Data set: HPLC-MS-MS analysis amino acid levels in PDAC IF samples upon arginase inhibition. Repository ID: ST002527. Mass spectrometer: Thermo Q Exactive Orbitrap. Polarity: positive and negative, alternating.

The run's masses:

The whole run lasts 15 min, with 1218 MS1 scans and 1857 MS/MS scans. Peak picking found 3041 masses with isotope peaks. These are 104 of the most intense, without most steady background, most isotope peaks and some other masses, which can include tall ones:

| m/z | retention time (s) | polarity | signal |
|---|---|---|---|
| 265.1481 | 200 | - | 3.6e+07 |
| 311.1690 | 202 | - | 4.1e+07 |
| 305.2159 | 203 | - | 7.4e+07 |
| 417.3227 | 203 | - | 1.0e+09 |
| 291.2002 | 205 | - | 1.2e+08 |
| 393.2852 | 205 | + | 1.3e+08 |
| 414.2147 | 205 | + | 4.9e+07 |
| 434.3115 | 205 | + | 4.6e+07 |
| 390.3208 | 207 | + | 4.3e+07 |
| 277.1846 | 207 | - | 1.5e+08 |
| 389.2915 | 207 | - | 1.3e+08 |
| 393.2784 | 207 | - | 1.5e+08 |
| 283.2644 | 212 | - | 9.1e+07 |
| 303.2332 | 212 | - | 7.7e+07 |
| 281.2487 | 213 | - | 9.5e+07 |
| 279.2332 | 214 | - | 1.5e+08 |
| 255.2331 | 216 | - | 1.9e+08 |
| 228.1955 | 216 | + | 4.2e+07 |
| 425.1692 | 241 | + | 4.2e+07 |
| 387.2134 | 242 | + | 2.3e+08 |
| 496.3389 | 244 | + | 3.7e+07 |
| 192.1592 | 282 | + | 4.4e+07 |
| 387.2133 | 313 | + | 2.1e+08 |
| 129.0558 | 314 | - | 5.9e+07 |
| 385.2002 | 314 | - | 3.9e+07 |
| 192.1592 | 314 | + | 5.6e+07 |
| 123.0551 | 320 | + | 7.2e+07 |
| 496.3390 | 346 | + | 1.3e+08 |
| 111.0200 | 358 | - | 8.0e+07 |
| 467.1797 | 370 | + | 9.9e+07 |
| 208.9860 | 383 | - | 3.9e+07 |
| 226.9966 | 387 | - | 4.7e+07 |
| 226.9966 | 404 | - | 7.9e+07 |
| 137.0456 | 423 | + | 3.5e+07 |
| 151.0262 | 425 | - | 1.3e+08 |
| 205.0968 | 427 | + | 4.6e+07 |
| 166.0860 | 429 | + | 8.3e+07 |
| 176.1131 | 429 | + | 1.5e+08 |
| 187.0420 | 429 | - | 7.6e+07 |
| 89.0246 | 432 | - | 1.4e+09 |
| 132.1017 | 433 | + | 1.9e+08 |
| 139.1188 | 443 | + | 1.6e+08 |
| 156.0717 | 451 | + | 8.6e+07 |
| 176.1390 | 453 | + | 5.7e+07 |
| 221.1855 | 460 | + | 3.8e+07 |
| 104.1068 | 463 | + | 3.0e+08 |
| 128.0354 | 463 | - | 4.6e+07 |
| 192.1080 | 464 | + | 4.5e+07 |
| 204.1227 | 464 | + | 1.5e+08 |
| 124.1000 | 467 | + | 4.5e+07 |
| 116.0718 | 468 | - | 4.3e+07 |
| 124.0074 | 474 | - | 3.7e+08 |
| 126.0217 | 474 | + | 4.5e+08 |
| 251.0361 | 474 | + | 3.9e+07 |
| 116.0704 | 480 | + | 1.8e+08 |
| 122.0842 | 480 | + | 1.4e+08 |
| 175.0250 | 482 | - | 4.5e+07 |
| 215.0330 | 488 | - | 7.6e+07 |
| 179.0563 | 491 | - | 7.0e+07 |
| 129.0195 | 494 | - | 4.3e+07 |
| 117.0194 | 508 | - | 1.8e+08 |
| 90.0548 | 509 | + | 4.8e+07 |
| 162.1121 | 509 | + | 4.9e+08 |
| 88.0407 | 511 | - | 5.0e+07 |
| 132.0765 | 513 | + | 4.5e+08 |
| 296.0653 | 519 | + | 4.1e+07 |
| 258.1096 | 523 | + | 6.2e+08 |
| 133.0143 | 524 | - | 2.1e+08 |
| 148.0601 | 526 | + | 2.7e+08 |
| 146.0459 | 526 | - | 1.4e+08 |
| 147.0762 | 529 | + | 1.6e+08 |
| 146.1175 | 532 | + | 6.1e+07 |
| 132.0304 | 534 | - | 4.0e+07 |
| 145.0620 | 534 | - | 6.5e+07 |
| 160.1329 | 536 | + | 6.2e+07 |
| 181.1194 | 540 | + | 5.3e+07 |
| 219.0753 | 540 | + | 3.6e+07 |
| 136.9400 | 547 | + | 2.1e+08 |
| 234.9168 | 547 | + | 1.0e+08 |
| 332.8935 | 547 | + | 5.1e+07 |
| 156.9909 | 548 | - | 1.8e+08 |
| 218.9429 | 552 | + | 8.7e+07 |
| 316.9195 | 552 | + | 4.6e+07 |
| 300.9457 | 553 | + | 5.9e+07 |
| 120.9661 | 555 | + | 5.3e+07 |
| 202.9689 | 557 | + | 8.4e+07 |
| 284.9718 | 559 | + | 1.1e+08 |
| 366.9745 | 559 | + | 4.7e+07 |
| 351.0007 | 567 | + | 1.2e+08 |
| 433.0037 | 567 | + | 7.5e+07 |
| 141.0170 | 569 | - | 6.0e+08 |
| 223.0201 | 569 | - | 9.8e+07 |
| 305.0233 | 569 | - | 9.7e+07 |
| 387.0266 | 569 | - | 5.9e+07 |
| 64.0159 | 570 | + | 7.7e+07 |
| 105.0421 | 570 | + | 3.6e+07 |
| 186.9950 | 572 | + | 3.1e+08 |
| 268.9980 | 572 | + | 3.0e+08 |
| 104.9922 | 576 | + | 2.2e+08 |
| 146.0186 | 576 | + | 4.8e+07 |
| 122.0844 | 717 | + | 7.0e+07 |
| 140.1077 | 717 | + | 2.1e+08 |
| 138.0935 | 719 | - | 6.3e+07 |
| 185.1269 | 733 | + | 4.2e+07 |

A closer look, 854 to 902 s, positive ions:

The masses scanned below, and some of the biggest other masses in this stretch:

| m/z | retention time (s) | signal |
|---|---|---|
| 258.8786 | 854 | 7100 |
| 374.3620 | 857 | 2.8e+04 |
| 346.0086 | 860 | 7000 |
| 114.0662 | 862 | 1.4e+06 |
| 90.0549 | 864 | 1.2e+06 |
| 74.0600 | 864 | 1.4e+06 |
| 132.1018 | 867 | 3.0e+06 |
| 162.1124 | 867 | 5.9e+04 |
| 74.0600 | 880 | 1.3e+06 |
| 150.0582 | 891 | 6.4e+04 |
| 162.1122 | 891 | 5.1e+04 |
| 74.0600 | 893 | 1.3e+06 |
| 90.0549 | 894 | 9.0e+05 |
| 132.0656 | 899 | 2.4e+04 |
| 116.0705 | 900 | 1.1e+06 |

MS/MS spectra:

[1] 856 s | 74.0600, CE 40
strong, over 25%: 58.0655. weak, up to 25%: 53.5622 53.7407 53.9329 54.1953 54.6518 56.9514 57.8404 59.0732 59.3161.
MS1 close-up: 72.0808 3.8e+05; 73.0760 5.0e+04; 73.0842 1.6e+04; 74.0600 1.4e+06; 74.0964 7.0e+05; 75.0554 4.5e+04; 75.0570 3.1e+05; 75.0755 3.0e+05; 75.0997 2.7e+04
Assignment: Composition C3H8NO+; not identified further.

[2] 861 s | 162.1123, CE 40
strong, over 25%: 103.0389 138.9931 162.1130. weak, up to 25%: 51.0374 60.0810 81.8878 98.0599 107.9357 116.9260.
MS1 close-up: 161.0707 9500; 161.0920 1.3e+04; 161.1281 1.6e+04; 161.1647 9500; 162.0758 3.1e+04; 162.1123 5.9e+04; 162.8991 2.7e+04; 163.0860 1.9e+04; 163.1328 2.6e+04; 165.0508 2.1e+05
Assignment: Best ion formula, uncertain: C7H16NO3+.

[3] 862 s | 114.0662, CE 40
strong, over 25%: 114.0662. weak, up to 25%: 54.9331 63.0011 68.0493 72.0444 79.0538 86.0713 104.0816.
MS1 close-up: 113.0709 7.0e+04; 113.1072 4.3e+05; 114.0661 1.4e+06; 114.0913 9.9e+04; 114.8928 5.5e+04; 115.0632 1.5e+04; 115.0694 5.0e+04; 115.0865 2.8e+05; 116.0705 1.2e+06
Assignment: [M+H]+ of C4H7N3O; a weak lead is Creatinine, CN1CC(=O)NC1=N or something close to it.
Peak formulas, by exact mass:
  72.0444: C3H6NO+
  86.0713: C3H8N3+
  114.0662: C4H8N3O+ precursor
Structure candidates, most likely first:
  Creatinine, CN1CC(=O)NC1=N as [M+H]+ 0.27
  Creatine, CN(CC(=O)O)C(=N)N as [M+H-H2O]+ 0.07
  not listed 0.66

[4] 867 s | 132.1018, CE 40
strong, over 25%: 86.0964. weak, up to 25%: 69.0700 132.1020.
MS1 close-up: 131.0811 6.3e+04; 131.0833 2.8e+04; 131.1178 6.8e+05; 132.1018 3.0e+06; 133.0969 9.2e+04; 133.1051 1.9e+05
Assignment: [M+H]+ of C6H13NO2; a weak lead is Isoleucine, CCC(C)C(N)C(=O)O or something close to it.
Peak formulas, by exact mass:
  69.0700: C5H9+
  86.0964: C5H12N+
  132.1020: C6H14NO2+ precursor
Structure candidates for C6H13NO2 [M+H]+, most likely first:
  Isoleucine, CCC(C)C(N)C(=O)O 0.26
  Leucine, CC(C)CC(N)C(=O)O 0.09
  Norleucine, CCCCC(N)C(=O)O 0.03
  not listed 0.62

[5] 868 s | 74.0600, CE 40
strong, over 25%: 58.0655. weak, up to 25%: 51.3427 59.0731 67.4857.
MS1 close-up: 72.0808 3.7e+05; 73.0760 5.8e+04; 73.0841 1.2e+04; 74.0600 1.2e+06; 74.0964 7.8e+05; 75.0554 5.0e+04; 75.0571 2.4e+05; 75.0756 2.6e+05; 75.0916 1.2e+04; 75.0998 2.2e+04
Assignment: Composition C3H8NO+; not identified further.

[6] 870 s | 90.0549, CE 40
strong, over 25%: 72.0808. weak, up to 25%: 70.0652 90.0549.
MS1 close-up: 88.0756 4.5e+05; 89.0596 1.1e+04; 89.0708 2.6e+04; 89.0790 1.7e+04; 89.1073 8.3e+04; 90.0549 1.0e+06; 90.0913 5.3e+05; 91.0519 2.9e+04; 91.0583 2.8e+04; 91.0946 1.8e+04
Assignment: Composition C3H8NO2+; not identified further. Much of the strong signal is not assigned to this ion.

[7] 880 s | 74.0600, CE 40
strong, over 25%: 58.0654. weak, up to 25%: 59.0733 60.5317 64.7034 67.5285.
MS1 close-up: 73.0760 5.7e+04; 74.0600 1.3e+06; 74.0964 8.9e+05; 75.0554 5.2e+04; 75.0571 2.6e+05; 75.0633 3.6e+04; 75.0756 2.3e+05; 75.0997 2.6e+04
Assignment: Composition C3H8NO+; not identified further.

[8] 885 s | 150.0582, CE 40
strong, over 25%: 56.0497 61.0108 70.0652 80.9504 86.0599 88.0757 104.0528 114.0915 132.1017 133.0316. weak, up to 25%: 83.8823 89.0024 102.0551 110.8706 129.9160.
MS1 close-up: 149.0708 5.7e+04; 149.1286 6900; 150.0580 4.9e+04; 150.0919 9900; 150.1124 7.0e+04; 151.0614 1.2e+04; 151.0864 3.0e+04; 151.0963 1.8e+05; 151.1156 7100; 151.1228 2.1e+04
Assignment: Precursor loses NH3 to 133.0316, CH2O2 to 104.0528. Low-mass fragments fit 102.0551 C4H8NO2+, 88.0757 C4H10NO+, 86.0599 C4H8NO+, 70.0652 C4H8N+, 56.0497 C3H6N+. Possible markers: 70.0652 (proline immonium). The spectrum may be mixed.

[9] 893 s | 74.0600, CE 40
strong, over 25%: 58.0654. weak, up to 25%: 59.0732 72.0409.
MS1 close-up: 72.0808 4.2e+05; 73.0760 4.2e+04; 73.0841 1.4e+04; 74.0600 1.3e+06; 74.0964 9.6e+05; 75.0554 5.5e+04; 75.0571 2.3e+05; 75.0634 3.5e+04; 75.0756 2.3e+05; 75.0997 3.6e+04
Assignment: Composition C3H8NO+; not identified further.

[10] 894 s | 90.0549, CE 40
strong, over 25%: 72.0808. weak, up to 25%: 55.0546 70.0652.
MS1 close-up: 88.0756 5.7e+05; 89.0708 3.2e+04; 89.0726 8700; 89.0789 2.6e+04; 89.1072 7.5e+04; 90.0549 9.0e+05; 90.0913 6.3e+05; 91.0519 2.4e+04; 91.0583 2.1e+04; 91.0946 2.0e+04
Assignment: Composition C3H8NO2+; not identified further. Much of the strong signal is not assigned to this ion.

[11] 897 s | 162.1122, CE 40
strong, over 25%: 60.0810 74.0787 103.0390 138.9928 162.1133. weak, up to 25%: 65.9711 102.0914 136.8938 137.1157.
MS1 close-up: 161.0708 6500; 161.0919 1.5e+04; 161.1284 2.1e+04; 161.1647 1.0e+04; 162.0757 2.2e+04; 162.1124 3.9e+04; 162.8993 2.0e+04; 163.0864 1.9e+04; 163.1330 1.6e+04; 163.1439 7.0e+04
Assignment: Composition C7H16NO3+; not identified further.

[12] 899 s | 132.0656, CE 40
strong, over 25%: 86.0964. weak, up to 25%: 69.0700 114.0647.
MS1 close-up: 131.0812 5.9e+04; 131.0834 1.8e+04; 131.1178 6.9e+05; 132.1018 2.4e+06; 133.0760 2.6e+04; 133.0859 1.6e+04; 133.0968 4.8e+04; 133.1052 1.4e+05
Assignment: Best ion formula, uncertain: C5H10NO3+. Much of the strong signal is not assigned to this ion. The spectrum may be mixed.

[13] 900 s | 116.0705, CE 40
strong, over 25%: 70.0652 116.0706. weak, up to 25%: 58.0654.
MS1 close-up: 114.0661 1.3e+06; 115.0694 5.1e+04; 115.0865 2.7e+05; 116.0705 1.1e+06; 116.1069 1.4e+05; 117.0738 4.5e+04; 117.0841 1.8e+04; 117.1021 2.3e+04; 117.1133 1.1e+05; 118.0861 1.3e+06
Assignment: Ion C5H10NO2+, likely [M+H]+ of C5H9NO2; structure open. Class: Carboxylic acids and derivatives.
Peak formulas, by exact mass:
  58.0654: C3H8N+
  70.0652: C4H8N+
  116.0706: C5H10NO2+ precursor
Structure candidates for C5H9NO2 [M+H]+, most likely first:
  Proline, O=C(O)C1CCCN1 0.36
  not listed 0.64

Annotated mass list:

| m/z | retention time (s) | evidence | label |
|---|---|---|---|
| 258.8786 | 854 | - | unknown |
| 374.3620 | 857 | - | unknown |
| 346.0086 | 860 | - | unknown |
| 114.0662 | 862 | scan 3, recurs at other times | tentatively Creatinine or an isomer, C4H7N3O [M+H]+ (perhaps background, or a peak's tail) |
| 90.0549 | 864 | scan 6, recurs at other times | probably C3H8NO2+ (the spectrum may be mixed) (perhaps background, or a peak's tail) |
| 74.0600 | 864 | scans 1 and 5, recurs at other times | probably C3H8NO+ (perhaps background, or a peak's tail) |
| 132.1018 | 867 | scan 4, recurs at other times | tentatively Isoleucine or an isomer, C6H13NO2 [M+H]+ (perhaps background, or a peak's tail) |
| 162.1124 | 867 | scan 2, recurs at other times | tentatively C7H16NO3+ (perhaps background, or a peak's tail) |
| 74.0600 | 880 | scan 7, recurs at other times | probably C3H8NO+ (perhaps background, or a peak's tail) |
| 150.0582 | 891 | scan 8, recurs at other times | unknown (perhaps background, or a peak's tail) |
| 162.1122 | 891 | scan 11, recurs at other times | probably C7H16NO3+ (perhaps background, or a peak's tail) |
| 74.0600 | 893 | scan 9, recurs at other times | probably C3H8NO+ (perhaps background, or a peak's tail) |
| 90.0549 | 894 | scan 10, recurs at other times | probably C3H8NO2+ (the spectrum may be mixed) (perhaps background, or a peak's tail) |
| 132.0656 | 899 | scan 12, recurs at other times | tentatively C5H10NO3+ (the spectrum may be mixed) (perhaps background, or a peak's tail) |
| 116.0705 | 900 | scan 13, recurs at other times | probably C5H9NO2 [M+H]+ (perhaps background, or a peak's tail) |